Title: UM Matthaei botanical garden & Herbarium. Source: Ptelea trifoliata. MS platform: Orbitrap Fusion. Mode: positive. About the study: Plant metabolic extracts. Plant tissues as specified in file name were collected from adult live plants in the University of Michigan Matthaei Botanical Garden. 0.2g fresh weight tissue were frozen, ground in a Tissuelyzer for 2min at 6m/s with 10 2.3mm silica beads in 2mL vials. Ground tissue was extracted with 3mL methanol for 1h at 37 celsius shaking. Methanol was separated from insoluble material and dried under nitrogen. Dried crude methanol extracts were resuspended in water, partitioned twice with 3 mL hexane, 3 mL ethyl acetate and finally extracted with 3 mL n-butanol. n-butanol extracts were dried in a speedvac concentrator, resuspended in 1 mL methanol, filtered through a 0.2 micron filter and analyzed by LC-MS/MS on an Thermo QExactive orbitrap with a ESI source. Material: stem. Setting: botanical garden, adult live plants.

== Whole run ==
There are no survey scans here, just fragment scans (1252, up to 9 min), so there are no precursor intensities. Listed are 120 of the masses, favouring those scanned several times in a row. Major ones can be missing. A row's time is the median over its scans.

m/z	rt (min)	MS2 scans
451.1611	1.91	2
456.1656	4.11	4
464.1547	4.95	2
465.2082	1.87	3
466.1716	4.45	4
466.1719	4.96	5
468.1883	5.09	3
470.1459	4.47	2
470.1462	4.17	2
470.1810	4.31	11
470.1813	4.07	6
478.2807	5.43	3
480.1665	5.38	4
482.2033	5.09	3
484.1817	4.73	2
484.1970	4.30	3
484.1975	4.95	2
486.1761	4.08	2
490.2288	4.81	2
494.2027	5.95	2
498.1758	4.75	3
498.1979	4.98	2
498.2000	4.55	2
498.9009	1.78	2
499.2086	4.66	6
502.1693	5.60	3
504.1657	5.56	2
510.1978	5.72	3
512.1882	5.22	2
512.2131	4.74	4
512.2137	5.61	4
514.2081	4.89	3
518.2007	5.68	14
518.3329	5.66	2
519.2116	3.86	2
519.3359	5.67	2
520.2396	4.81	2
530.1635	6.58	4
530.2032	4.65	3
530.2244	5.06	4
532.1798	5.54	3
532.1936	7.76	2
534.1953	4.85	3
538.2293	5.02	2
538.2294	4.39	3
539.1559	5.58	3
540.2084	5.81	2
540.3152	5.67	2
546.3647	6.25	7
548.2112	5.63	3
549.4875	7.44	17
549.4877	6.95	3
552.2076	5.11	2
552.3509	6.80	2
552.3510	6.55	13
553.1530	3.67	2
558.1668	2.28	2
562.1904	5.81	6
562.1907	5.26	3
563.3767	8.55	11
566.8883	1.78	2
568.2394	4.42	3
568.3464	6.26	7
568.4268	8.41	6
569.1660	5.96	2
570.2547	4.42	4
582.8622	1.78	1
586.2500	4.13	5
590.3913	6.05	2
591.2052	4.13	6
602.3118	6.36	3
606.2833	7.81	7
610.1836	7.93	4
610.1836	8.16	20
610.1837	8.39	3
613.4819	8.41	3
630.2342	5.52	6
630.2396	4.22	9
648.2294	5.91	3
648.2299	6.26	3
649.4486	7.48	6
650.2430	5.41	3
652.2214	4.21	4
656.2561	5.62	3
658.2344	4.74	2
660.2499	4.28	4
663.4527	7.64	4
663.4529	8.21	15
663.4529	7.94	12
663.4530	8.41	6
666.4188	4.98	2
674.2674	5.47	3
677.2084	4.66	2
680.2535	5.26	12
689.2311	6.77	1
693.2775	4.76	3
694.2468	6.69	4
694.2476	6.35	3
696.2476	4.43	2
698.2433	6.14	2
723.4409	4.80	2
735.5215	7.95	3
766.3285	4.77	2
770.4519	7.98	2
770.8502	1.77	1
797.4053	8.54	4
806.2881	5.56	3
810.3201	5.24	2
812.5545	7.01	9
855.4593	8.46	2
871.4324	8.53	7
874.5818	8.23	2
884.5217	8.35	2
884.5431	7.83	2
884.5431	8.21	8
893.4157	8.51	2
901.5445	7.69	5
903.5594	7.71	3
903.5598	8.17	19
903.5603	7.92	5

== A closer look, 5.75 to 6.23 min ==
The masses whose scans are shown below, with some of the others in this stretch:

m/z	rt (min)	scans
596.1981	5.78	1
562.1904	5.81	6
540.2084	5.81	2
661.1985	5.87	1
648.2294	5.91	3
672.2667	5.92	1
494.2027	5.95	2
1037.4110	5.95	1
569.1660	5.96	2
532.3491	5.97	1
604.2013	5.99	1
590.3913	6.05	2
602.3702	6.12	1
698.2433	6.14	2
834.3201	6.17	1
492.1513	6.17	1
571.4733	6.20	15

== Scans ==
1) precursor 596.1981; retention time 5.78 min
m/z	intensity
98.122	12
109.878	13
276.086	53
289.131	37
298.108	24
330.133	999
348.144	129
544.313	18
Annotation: C27H34NO14+; most likely C27H33NO14 as [M+H]+. No structure assigned. (p = 0.71). Likely class: Quinolines and derivatives.
Annotated peaks:
m/z 348.144 C18H22NO6+
m/z 330.133 C18H20NO5+
m/z 276.086 C14H14NO5+

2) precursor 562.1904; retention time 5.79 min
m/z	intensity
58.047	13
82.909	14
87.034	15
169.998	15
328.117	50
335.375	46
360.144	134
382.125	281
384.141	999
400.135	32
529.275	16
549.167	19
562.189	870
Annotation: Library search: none. Ranked ion formulas (unconfirmed): C25H33NNaO12+, score 0.43; C27H32NO12+, score 0.16.

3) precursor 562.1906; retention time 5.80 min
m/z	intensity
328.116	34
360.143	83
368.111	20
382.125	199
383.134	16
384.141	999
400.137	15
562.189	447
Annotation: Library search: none. Ranked ion formulas (unconfirmed): C25H33NNaO12+, score 0.38; C27H32NO12+, score 0.24. Losses from the precursor: C6H12O6 to 382.125.

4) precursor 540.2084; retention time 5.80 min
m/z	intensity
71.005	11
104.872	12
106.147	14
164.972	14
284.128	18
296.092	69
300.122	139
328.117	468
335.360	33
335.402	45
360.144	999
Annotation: C25H34NO12+; most likely C25H33NO12 as [M+H]+. No structure assigned. (p = 0.94).
Annotated peaks:
m/z 360.144 C19H22NO6+ (loss of C6H12O6)
m/z 328.117 C18H18NO5+
m/z 300.122 C17H18NO4+
m/z 296.092 C17H14NO4+

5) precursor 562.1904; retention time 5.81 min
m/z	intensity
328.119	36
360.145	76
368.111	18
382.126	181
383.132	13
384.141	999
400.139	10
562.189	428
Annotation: Comes out with scan 4, and together they fit one molecule, C25H33NO12, as [M+H]+ there and [M+Na]+ here. Going by this scan only: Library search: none. Ranked ion formulas (unconfirmed): C25H33NNaO12+, score 0.49; C27H32NO12+, score 0.14. Losses from the precursor: C6H12O6 to 382.126.

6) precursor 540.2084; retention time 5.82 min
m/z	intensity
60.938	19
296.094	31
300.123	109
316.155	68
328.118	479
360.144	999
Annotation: C25H34NO12+; most likely C25H33NO12 as [M+H]+. No structure assigned. (p = 0.95).
Annotated peaks:
m/z 360.144 C19H22NO6+ (loss of C6H12O6)
m/z 328.118 C18H18NO5+
m/z 316.155 C18H22NO4+
m/z 300.123 C17H18NO4+

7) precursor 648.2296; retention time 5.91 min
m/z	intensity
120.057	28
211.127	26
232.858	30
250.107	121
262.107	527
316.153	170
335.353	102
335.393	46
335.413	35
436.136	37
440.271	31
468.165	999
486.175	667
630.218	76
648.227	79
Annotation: Ion formula probably C31H38NO14+. (p = 0.61).
Annotated peaks:
m/z 648.227 C31H38NO14+ (precursor)
m/z 630.218 C31H36NO13+ (loss of H2O)
m/z 486.175 C25H28NO9+ (loss of C6H10O5)
m/z 468.165 C25H26NO8+ (loss of C6H12O6)
m/z 316.153 C15H24O7+•
m/z 262.107 C14H16NO4+
m/z 250.107 C13H16NO4+

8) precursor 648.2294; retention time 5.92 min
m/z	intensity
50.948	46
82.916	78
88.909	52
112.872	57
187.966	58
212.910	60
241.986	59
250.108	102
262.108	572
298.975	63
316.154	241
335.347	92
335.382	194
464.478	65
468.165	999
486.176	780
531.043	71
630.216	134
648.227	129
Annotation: Ion formula probably C31H38NO14+. (p = 0.61).
Annotated peaks:
m/z 648.227 C31H38NO14+ (precursor)
m/z 630.216 C31H36NO13+ (loss of H2O)
m/z 486.176 C25H28NO9+ (loss of C6H10O5)
m/z 468.165 C25H26NO8+ (loss of C6H12O6)
m/z 316.154 C18H22NO4+
m/z 262.108 C14H16NO4+
m/z 250.108 C13H16NO4+

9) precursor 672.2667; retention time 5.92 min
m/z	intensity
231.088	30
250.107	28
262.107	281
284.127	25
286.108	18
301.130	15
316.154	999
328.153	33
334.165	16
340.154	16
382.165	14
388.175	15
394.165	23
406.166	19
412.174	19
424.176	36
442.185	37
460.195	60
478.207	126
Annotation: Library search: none. Ranked ion formulas (unconfirmed): C34H42NO13+, score 0.24.

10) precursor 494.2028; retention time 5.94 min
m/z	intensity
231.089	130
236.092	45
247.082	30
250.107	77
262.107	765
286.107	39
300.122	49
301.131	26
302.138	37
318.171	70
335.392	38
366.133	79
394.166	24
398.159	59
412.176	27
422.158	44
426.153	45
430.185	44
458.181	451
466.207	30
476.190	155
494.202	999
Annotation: C24H32NO10+; most likely C24H31NO10 as [M+H]+. No structure assigned. (p = 0.75).
Annotated peaks:
m/z 494.202 C24H32NO10+ (precursor)
m/z 476.190 C24H30NO9+ (loss of H2O)
m/z 458.181 C24H28NO8+ (loss of 2 H2O)
m/z 430.185 C23H28NO7+ (loss of CH2O2 + H2O)
m/z 426.153 C23H24NO7+
m/z 398.159 C22H24NO6+
m/z 366.133 C21H20NO5+
m/z 318.171 C18H24NO4+ (loss of C6H8O6)
m/z 302.138 C17H20NO4+ (loss of C7H12O6)
m/z 300.122 C17H18NO4+ (loss of C7H14O6)
m/z 286.107 C16H16NO4+
m/z 262.107 C14H16NO4+
m/z 250.107 C13H16NO4+
m/z 236.092 C12H14NO4+
m/z 231.089 C13H13NO3+•

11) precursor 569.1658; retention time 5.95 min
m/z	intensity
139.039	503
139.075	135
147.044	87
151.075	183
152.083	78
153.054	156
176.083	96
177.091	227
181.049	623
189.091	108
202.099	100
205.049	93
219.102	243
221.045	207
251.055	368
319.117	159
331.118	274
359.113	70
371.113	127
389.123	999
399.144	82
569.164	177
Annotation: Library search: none. Ranked ion formulas (unconfirmed): C29H29O12+, score 0.72. If right, neutral C29H28O12, [M+H]+. Assuming C29H29O12+: assigned product ions: 399.144 C22H23O7+, 389.123 C20H21O8+, 371.113 C20H19O7+, 359.113 C19H19O7+, 331.118 C18H19O6+, 319.117 C17H19O6+, 251.055 C12H11O6+, 221.045 C11H9O5+, 219.102 C13H15O3+, 205.049 C11H9O4+, 189.091 C12H13O2+, 181.049 C9H9O4+, 177.091 C11H13O2+, 153.054 C8H9O3+, 151.075 C9H11O2+, 147.044 C9H7O2+, 139.075 C8H11O2+, 139.039 C7H7O3+.

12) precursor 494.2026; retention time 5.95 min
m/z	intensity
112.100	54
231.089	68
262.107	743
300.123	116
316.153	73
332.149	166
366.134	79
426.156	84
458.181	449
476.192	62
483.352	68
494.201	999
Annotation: Composition C24H32NO10+; not identified further. (p = 0.94).
Annotated peaks:
m/z 494.201 C24H32NO10+ (precursor)
m/z 476.192 C24H30NO9+ (loss of H2O)
m/z 458.181 C24H28NO8+ (loss of 2 H2O)
m/z 426.156 C23H24NO7+
m/z 366.134 C21H20NO5+
m/z 332.149 C18H22NO5+ (loss of C6H10O5)
m/z 316.153 C18H22NO4+ (loss of C6H10O6)
m/z 300.123 C17H18NO4+ (loss of C7H14O6)
m/z 262.107 C14H16NO4+

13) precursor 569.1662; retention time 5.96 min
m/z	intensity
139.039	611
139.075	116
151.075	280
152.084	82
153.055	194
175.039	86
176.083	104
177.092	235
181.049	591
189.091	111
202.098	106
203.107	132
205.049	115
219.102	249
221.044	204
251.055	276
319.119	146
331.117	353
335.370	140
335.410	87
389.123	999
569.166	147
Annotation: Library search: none. Ranked ion formulas (unconfirmed): C29H29O12+, score 0.59. If right, neutral C29H28O12, [M+H]+. Assuming C29H29O12+: assigned product ions: 389.123 C20H21O8+, 331.117 C18H19O6+, 319.119 C17H19O6+, 251.055 C12H11O6+, 221.044 C11H9O5+, 219.102 C13H15O3+, 205.049 C11H9O4+, 203.107 C13H15O2+, 189.091 C12H13O2+, 181.049 C9H9O4+, 177.092 C11H13O2+, 175.039 C10H7O3+, 153.055 C8H9O3+, 151.075 C9H11O2+, 139.075 C8H11O2+, 139.039 C7H7O3+.

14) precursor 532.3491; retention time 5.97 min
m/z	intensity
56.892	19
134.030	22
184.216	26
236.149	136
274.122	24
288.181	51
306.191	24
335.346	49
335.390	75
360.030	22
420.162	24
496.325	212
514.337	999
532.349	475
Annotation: Level 4: C27H49NO9 | [M+H]+.
Annotated peaks:
m/z 532.349 C27H50NO9+ (precursor)
m/z 514.337 C27H48NO8+ (loss of H2O)
m/z 496.325 C27H46NO7+ (loss of 2 H2O)
m/z 288.181 C14H26NO5+
m/z 236.149 C10H22NO5+

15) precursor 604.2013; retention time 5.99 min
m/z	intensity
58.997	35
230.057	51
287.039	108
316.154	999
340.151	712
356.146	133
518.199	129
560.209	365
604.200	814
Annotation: C27H35NNaO13+; most likely C27H35NO13 as [M+Na]+. No structure assigned. (p = 0.94).
Annotated peaks:
m/z 604.200 C27H35NNaO13+ (precursor)
m/z 560.209 C26H35NNaO11+ (loss of CO2)
m/z 518.199 C24H33NNaO10+ (loss of C3H2O3)
m/z 356.146 C18H23NNaO5+
m/z 340.151 C18H23NNaO4+
m/z 316.154 C18H22NO4+
m/z 230.057 C14H9NNaO+

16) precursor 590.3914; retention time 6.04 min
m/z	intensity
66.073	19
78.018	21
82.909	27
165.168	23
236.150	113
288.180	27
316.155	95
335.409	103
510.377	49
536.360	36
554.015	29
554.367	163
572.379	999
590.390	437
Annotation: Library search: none. Ranked ion formulas (unconfirmed): C30H56NO10+, score 0.86. If right, neutral C30H55NO10, [M+H]+. Assuming C30H56NO10+: assigned product ions: 572.379 C30H54NO9+, 554.367 C30H52NO8+, 316.155 C18H22NO4+, 236.150 C10H22NO5+.

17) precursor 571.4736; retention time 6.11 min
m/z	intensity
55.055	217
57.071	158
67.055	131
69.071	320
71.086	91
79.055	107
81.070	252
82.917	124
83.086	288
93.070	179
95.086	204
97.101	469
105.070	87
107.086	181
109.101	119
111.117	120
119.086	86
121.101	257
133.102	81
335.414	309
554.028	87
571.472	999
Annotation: Ion formula probably C37H63O4+.
Annotated peaks:
m/z 571.472 C37H63O4+ (precursor)
m/z 133.102 C10H13+
m/z 121.101 C9H13+
m/z 119.086 C9H11+
m/z 111.117 C8H15+
m/z 109.101 C8H13+
m/z 107.086 C8H11+
m/z 105.070 C8H9+
m/z 97.101 C7H13+
m/z 95.086 C7H11+
m/z 93.070 C7H9+
m/z 83.086 C6H11+
m/z 81.070 C6H9+
m/z 79.055 C6H7+
m/z 71.086 C5H11+
m/z 69.071 C5H9+
m/z 67.055 C5H7+
m/z 57.071 C4H9+
m/z 55.055 C4H7+

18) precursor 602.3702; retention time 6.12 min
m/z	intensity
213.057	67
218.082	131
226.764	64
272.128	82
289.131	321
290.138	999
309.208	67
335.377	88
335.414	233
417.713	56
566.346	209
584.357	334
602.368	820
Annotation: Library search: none. Ranked ion formulas (unconfirmed): C34H52NO8+, score 0.81. If right, neutral C34H51NO8, [M+H]+. Assuming C34H52NO8+: fragments: 584.357 C34H50NO7+, 566.346 C34H48NO6+, 309.208 C18H29O4+, 290.138 C16H20NO4+, 272.128 C16H18NO3+, 218.082 C12H12NO3+.

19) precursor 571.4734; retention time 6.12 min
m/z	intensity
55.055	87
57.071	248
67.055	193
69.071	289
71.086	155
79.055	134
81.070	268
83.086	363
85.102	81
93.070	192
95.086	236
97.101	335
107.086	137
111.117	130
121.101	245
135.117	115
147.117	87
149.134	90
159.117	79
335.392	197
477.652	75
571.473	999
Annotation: Ion formula probably C37H63O4+.
Annotated peaks:
m/z 571.473 C37H63O4+ (precursor)
m/z 159.117 C12H15+
m/z 149.134 C11H17+
m/z 147.117 C11H15+
m/z 135.117 C10H15+
m/z 121.101 C9H13+
m/z 111.117 C8H15+
m/z 107.086 C8H11+
m/z 97.101 C7H13+
m/z 95.086 C7H11+
m/z 93.070 C7H9+
m/z 85.102 C6H13+
m/z 83.086 C6H11+
m/z 81.070 C6H9+
m/z 79.055 C6H7+
m/z 71.086 C5H11+
m/z 69.071 C5H9+
m/z 67.055 C5H7+
m/z 57.071 C4H9+
m/z 55.055 C4H7+

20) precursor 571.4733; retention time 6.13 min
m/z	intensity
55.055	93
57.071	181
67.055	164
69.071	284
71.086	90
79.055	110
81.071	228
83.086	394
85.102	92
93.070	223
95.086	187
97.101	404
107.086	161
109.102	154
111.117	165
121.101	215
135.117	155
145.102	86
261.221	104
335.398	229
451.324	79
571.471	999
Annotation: Ion formula probably C37H63O4+.
Annotated peaks:
m/z 571.471 C37H63O4+ (precursor)
m/z 261.221 C18H29O+
m/z 145.102 C11H13+
m/z 135.117 C10H15+
m/z 121.101 C9H13+
m/z 111.117 C8H15+
m/z 109.102 C8H13+
m/z 107.086 C8H11+
m/z 97.101 C7H13+
m/z 95.086 C7H11+
m/z 93.070 C7H9+
m/z 85.102 C6H13+
m/z 83.086 C6H11+
m/z 81.071 C6H9+
m/z 79.055 C6H7+
m/z 71.086 C5H11+
m/z 69.071 C5H9+
m/z 67.055 C5H7+
m/z 57.071 C4H9+
m/z 55.055 C4H7+

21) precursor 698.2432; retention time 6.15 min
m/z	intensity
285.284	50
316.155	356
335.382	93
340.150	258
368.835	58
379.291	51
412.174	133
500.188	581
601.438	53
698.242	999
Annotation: Ion formula probably C33H41NNaO14+. This ion alone may not settle the call. (p = 0.58).
Annotated peaks:
m/z 698.242 C33H41NNaO14+ (precursor)
m/z 500.188 C24H31NNaO9+ (loss of C9H10O5)
m/z 316.155 C18H22NO4+

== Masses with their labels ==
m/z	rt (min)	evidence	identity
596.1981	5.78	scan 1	probably C27H33NO14 [M+H]+
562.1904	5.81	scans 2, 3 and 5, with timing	probably [M+Na]+ of the molecule that gives 540.2084 (C25H33NO12)
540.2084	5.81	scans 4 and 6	probably C25H33NO12 [M+H]+
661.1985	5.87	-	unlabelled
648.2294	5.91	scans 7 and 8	tentatively C31H38NO14+
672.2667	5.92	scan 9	unlabelled
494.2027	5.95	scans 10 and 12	probably C24H31NO10 [M+H]+
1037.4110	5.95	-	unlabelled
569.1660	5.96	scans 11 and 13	unlabelled
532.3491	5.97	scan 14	probably C27H49NO9 [M+H]+
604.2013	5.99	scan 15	probably C27H35NO13 [M+Na]+
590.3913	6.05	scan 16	unlabelled
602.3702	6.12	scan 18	unlabelled
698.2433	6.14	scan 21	tentatively C33H41NNaO14+
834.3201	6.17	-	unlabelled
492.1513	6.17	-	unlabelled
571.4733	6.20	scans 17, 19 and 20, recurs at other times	tentatively C37H63O4+ (perhaps background, or a peak's tail)

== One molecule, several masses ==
- At 5.81 min, 2 masses probably come from one molecule, C25H33NO12: 540.2084 [M+H]+ and 562.1904 [M+Na]+.